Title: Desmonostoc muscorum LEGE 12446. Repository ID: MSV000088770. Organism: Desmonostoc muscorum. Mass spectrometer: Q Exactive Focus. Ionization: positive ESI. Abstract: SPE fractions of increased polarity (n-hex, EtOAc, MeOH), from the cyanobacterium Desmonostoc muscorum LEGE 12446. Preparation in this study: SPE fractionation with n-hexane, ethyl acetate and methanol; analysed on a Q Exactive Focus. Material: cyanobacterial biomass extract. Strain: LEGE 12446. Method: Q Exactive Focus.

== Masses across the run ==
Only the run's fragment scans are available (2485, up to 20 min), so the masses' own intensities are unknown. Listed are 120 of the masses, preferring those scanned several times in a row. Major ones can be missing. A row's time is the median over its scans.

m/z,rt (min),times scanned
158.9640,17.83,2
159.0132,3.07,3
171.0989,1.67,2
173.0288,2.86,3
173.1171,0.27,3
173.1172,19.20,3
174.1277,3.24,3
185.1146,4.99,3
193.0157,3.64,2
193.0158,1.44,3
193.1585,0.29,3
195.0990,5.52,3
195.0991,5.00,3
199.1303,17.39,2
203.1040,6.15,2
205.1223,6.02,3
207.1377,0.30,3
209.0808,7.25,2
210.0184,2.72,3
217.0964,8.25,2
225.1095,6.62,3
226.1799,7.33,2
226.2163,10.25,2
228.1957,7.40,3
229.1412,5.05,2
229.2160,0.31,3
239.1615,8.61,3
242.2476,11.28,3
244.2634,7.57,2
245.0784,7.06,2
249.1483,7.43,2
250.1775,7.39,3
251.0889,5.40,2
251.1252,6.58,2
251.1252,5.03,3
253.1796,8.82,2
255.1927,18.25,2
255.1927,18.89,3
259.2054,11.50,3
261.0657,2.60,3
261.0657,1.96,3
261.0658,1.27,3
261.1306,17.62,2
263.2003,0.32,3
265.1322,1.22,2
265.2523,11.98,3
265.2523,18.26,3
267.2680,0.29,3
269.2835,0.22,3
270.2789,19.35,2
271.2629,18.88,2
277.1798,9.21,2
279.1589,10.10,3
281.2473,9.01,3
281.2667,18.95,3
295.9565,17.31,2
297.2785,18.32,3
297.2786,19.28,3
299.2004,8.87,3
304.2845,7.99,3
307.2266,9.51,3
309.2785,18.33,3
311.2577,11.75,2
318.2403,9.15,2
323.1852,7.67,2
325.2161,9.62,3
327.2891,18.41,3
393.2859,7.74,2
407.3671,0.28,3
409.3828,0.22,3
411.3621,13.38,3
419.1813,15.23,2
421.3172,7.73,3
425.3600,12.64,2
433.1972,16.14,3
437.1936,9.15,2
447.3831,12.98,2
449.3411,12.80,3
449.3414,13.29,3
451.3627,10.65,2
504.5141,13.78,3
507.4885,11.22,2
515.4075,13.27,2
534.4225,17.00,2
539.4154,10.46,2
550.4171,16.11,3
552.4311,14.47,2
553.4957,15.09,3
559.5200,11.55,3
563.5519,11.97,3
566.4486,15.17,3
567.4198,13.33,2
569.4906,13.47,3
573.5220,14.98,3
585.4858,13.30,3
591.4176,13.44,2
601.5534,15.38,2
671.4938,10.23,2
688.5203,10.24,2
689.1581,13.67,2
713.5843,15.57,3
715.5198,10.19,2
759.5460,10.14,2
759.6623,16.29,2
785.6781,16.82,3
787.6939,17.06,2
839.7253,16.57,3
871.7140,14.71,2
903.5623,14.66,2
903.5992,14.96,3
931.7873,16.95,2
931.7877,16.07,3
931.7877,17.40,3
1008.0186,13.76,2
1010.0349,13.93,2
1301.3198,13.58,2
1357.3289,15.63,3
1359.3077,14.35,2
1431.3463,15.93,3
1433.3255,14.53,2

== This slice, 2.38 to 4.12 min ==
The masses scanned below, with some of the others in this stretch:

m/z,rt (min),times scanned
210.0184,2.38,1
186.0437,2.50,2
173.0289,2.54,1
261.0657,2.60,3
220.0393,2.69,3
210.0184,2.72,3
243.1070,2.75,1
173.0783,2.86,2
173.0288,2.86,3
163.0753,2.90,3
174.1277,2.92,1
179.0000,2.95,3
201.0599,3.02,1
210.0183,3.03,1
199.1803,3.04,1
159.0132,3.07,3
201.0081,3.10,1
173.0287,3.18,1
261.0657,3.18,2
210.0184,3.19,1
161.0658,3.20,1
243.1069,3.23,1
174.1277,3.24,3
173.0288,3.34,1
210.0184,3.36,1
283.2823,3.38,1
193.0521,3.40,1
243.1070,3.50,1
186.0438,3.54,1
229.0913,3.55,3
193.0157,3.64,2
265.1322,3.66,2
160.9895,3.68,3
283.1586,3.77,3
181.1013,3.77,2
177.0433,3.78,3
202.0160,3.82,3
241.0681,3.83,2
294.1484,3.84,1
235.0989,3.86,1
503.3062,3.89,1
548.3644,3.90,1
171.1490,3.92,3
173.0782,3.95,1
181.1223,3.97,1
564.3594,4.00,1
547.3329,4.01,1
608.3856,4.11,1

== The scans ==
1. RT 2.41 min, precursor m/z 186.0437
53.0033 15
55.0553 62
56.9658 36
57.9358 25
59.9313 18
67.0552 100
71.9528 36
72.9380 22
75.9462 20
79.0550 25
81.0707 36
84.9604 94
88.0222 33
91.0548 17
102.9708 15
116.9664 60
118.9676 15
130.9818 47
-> By mass alone: 81.0707 C6H9+, 79.0550 C6H7+, 67.0552 C5H7+.

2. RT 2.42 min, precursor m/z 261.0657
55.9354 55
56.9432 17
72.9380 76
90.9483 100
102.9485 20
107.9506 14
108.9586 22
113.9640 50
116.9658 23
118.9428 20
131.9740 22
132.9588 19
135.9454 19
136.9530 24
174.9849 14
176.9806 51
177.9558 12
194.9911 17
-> Likely inorganic or metal-containing ion. (p = 0.80)

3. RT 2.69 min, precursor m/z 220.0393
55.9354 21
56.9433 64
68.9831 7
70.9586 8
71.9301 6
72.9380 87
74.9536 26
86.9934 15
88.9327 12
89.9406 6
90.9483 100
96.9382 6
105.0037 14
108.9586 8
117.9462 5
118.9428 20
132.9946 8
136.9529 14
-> Likely inorganic or metal-containing ion. (p = 0.80)

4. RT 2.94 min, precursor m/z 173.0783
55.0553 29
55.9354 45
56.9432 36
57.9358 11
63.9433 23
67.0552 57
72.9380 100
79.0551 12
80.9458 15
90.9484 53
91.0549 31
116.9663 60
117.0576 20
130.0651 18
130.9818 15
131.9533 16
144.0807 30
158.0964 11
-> Ion C6H14NaO4+, likely [M+Na]+ of C6H14O4; structure open. Some main peaks are unassigned, so the spectrum may be mixed.

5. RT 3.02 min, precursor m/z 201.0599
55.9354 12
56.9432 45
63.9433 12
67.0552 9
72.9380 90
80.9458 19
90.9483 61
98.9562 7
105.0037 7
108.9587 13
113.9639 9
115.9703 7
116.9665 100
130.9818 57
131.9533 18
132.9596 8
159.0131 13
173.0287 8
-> Neutral losses: C3H6 to 159.0131. By mass alone: 67.0552 C5H7+.

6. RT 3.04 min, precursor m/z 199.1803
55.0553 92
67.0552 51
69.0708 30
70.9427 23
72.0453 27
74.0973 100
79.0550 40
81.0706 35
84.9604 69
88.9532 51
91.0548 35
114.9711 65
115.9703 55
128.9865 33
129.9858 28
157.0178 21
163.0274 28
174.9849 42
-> Tentative composition C11H23N2O+. Some main peaks are unassigned, so the spectrum may be mixed.

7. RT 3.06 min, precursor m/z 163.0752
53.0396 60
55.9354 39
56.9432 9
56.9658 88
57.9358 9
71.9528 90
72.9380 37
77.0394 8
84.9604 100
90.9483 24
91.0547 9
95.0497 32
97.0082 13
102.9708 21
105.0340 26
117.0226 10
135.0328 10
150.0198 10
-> Ion C10H11O2+, likely [M+H]+ of C10H10O2; structure open. Some main peaks are unassigned, so the spectrum may be mixed.

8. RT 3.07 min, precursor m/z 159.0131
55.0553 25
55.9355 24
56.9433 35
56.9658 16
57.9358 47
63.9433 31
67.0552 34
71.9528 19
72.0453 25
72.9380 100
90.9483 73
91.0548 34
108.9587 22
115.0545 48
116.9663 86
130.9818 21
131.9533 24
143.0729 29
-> Neutral losses: C2H4 to 130.9818, C3H6 to 116.9663. By mass alone: 67.0552 C5H7+.

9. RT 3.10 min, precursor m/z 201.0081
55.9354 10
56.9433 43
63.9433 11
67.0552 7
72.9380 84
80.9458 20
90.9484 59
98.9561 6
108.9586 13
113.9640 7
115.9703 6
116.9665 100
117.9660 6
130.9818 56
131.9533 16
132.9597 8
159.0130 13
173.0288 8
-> Likely inorganic or metal-containing ion. (p = 0.80)

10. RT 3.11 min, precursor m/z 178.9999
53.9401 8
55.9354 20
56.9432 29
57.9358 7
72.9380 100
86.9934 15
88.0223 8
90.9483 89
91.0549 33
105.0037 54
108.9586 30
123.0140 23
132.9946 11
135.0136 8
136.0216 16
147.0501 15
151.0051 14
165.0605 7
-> Likely iron adduct ion: FeC4H11O4+. (p = 0.96)

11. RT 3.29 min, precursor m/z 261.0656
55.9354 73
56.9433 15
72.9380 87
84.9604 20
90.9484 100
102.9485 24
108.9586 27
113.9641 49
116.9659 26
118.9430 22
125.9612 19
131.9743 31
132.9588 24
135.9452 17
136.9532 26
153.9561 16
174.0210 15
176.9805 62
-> Likely inorganic or metal-containing ion. (p = 0.80)

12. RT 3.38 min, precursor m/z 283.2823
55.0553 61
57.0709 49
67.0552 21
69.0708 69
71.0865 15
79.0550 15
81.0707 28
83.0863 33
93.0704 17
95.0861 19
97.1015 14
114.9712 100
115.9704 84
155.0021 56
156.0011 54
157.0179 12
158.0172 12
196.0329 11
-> By mass alone: 83.0863 C6H11+, 81.0707 C6H9+, 79.0550 C6H7+, 71.0865 C5H11+, 69.0708 C5H9+.

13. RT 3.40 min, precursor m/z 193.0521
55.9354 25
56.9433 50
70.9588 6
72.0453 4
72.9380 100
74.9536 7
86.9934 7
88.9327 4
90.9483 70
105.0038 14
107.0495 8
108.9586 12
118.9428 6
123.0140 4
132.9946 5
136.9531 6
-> Likely iron adduct ion: FeC6H17O3+. (p = 0.95)

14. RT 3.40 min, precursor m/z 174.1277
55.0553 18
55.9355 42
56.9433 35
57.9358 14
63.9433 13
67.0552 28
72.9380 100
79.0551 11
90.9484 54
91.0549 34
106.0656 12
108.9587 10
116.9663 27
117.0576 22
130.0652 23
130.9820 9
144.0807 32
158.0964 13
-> Ion C12H16N+, likely [M+H]+ of C12H15N; structure open. Some main peaks are unassigned, so the spectrum may be mixed.

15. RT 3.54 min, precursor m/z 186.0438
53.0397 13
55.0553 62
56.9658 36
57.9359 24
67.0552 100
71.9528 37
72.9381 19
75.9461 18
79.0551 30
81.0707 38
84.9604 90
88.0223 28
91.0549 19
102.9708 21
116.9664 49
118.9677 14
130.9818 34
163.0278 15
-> By mass alone: 81.0707 C6H9+, 79.0551 C6H7+, 67.0552 C5H7+.

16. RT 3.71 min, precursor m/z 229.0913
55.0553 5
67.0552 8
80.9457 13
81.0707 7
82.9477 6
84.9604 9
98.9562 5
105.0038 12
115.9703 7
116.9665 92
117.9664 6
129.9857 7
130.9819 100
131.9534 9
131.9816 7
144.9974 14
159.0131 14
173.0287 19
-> Neutral losses: C4H8 to 173.0287. By mass alone: 81.0707 C6H9+, 67.0552 C5H7+.

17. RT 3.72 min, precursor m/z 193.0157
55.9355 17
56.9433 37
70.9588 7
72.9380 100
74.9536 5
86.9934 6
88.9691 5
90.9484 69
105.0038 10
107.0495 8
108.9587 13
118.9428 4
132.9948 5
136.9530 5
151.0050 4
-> Likely inorganic or metal-containing ion. (p = 0.80)

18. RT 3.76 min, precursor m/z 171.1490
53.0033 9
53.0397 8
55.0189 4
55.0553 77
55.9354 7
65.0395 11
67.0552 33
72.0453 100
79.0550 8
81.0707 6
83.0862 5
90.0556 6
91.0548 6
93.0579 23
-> Ion C9H19N2O+, likely [M+H]+ of C9H18N2O; structure open. (p = 0.95).
Chance of each structure for C9H18N2O [M+H]+:
0.24 3-Cyclohexyl-1,1-dimethylurea, CN(C)C(=O)NC1CCCCC1
0.76 other
Fragment ions:
53.0033: C3HO+
53.0397: C4H5+ loss of C5H14N2O
55.0189: C3H3O+ loss of C6H16N2
55.0553: C4H7+ loss of C5H12N2O
65.0395: C5H5+
67.0552: C5H7+ loss of C4H12N2O
72.0453: C3H6NO+ loss of C6H13N
79.0550: C6H7+
81.0707: C6H9+ loss of C3H10N2O
83.0862: C6H11+ loss of C3H8N2O
91.0548: C7H7+
93.0579: C6H7N+•

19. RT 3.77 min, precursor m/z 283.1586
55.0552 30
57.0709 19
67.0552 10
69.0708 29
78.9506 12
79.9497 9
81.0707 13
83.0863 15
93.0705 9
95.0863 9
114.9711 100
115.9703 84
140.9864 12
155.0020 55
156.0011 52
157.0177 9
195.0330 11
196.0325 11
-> By mass alone: 95.0863 C7H11+, 93.0705 C7H9+, 83.0863 C6H11+, 81.0707 C6H9+, 69.0708 C5H9+, 67.0552 C5H7+.

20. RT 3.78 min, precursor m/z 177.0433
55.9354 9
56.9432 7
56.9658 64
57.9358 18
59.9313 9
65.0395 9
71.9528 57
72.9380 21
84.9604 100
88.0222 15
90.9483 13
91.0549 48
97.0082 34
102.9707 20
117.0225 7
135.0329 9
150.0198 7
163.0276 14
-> Likely calcium adduct ion: CaC6H12NONa+. (p = 0.78)

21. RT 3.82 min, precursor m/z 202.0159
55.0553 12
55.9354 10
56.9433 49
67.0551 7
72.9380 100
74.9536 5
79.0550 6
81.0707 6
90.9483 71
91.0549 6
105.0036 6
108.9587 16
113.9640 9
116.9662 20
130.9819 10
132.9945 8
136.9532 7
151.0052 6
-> Likely inorganic or metal-containing ion. (p = 0.80)

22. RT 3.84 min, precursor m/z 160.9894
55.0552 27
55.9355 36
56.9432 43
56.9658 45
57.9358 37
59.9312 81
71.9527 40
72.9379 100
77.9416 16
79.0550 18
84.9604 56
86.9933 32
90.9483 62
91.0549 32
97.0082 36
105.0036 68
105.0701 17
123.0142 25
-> No annotation.

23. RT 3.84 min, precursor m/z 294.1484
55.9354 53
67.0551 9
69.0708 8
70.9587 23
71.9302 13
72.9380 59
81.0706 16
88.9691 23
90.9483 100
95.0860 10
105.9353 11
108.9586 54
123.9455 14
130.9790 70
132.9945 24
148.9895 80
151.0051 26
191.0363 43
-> Likely iron adduct ion: FeC13H29NONa+. (p = 0.71)

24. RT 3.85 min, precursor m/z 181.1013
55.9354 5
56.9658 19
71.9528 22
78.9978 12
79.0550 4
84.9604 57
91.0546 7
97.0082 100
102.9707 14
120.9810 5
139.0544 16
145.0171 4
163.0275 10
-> Likely calcium adduct ion: CaC8H17N2+. (p = 0.50)

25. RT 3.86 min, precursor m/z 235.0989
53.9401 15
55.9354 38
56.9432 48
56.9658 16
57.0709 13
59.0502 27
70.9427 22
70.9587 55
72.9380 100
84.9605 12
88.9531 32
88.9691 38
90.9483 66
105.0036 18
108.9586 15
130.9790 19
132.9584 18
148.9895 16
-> Likely iron adduct ion: FeC9H23O3+. (p = 0.78)

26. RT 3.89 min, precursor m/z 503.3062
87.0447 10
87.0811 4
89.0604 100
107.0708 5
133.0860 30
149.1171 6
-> Neutral formula C22H46O12 ([M+H]+); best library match undecaethylene glycol, SMILES C(COCCOCCO)OCCOCCOCCOCCOCCOCCOCCOCCO. Belongs to Organic oxygen compounds > Organooxygen compounds.
Fragment ions:
87.0447: C4H7O2+
89.0604: C4H9O2+ (piece *CCOCCO)
107.0708: C4H11O3+ (piece *OCCOCCO)
133.0860: C6H13O3+ (piece *CCOCCOCCO)

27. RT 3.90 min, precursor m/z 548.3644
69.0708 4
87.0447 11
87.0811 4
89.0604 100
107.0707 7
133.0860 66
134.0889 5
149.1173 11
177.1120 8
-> Ion C24H54NO12+, likely [M+NH4]+ of C24H50O12; structure open. (p = 0.93). Class: Organooxygen compounds.
Chance of each structure for C24H50O12 [M+NH4]+:
0.13 CCOCCOCCOCCOCCOCCOCCOCCOCCOCCOCCOCCO (in silico)
0.87 other
Fragment ions:
69.0708: C5H9+
87.0447: C4H7O2+
87.0811: C5H11O+
89.0604: C4H9O2+
107.0707: C4H11O3+
133.0860: C6H13O3+
149.1173: C7H17O3+

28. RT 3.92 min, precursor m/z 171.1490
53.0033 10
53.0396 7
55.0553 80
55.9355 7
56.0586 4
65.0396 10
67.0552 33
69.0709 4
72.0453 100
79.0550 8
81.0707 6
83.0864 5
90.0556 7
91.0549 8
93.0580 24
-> Ion C9H19N2O+, likely [M+H]+ of C9H18N2O; structure open. (p = 0.92).
Chance of each structure for C9H18N2O [M+H]+:
0.25 3-Cyclohexyl-1,1-dimethylurea, CN(C)C(=O)NC1CCCCC1
0.75 other
Fragment ions:
53.0033: C3HO+
53.0396: C4H5+ loss of C5H14N2O
55.0553: C4H7+ loss of C5H12N2O
65.0396: C5H5+
67.0552: C5H7+ loss of C4H12N2O
69.0709: C5H9+ loss of C4H10N2O
72.0453: C3H6NO+ loss of C6H13N
79.0550: C6H7+
81.0707: C6H9+ loss of C3H10N2O
83.0864: C6H11+ loss of C3H8N2O
91.0549: C7H7+
93.0580: C6H7N+•

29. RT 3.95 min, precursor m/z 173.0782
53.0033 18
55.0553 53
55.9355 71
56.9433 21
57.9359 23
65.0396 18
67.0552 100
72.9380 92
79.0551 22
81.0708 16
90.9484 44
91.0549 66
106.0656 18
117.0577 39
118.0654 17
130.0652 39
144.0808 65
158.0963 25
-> Tentative composition C6H14NaO4+. Some main peaks are unassigned, so the spectrum may be mixed.

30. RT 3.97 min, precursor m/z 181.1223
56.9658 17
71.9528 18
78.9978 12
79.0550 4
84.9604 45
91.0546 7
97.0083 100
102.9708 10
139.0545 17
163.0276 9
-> Tentative composition C11H17O2+. The call may need more than this one scan. Some main peaks are unassigned, so the spectrum may be mixed.

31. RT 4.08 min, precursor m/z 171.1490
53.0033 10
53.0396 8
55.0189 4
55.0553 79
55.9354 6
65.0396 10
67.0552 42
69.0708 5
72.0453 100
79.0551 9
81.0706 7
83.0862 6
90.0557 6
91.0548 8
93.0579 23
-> Ion C9H19N2O+, likely [M+H]+ of C9H18N2O; structure open. (p = 0.82).
Chance of each structure for C9H18N2O [M+H]+:
0.18 3-Cyclohexyl-1,1-dimethylurea, CN(C)C(=O)NC1CCCCC1
0.82 other
Fragment ions:
53.0033: C3HO+
53.0396: C4H5+ loss of C5H14N2O
55.0189: C3H3O+ loss of C6H16N2
55.0553: C4H7+ loss of C5H12N2O
65.0396: C5H5+
67.0552: C5H7+ loss of C4H12N2O
69.0708: C5H9+ loss of C4H10N2O
72.0453: C3H6NO+ loss of C6H13N
79.0551: C6H7+
81.0706: C6H9+ loss of C3H10N2O
83.0862: C6H11+ loss of C3H8N2O
91.0548: C7H7+
93.0579: C6H7N+•

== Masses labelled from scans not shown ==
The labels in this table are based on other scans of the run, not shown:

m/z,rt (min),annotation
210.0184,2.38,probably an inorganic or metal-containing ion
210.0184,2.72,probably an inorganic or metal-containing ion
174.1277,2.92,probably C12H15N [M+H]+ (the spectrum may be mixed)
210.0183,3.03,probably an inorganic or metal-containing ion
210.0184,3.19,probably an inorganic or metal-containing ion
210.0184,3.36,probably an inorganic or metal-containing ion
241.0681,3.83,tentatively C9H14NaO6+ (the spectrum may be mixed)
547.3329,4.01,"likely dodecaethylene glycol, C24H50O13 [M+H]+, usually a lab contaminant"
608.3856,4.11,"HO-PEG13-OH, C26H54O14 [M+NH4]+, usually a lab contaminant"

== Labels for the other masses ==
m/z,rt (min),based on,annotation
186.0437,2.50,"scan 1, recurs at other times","unassigned (perhaps background, or a peak's tail)"
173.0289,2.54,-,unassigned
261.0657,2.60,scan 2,probably an inorganic or metal-containing ion
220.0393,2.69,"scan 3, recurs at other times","probably an inorganic or metal-containing ion (perhaps background, or a peak's tail)"
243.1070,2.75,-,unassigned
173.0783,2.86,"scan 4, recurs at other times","probably C6H14O4 [M+Na]+ (the spectrum may be mixed) (perhaps background, or a peak's tail)"
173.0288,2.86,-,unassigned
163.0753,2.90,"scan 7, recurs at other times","probably C10H10O2 [M+H]+ (the spectrum may be mixed) (perhaps background, or a peak's tail)"
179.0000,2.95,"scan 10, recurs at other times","probably an iron adduct ion (perhaps background, or a peak's tail)"
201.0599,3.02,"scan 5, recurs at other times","unassigned (perhaps background, or a peak's tail)"
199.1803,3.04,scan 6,tentatively C11H23N2O+ (the spectrum may be mixed)
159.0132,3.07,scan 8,unassigned
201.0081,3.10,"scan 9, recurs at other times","probably an inorganic or metal-containing ion (perhaps background, or a peak's tail)"
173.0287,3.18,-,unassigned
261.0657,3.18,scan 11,probably an inorganic or metal-containing ion
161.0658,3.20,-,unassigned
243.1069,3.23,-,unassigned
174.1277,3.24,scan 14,probably C12H15N [M+H]+ (the spectrum may be mixed)
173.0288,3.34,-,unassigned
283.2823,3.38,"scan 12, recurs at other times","unassigned (perhaps background, or a peak's tail)"
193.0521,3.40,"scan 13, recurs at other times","probably an iron adduct ion (perhaps background, or a peak's tail)"
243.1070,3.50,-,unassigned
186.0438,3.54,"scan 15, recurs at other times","unassigned (perhaps background, or a peak's tail)"
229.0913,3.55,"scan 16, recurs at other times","unassigned (perhaps background, or a peak's tail)"
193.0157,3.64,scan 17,probably an inorganic or metal-containing ion
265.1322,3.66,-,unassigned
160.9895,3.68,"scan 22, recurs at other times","unassigned (perhaps background, or a peak's tail)"
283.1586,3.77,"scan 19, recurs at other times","unassigned (perhaps background, or a peak's tail)"
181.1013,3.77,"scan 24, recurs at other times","probably a calcium adduct ion (perhaps background, or a peak's tail)"
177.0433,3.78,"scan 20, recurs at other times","probably a calcium adduct ion (perhaps background, or a peak's tail)"
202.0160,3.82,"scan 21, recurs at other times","probably an inorganic or metal-containing ion (perhaps background, or a peak's tail)"
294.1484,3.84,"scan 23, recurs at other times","probably an iron adduct ion (perhaps background, or a peak's tail)"
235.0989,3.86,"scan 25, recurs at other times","probably an iron adduct ion (perhaps background, or a peak's tail)"
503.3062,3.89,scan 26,"putatively undecaethylene glycol, C22H46O12 [M+H]+, usually a lab contaminant"
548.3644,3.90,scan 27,probably C24H50O12 [M+NH4]+
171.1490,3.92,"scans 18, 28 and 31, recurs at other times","probably C9H18N2O [M+H]+ (perhaps background, or a peak's tail)"
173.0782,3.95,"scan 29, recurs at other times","tentatively C6H14NaO4+ (the spectrum may be mixed) (perhaps background, or a peak's tail)"
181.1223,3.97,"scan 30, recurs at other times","tentatively C11H17O2+ (the spectrum may be mixed) (perhaps background, or a peak's tail)"
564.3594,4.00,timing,"probably [M+NH4]+ of the molecule that gives 547.3329 (likely dodecaethylene glycol), usually a lab contaminant"

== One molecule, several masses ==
- At 4.01 min, 2 masses probably come from one molecule, likely dodecaethylene glycol (C24H50O13), usually a lab contaminant: 547.3329 [M+H]+ and 564.3594 [M+NH4]+.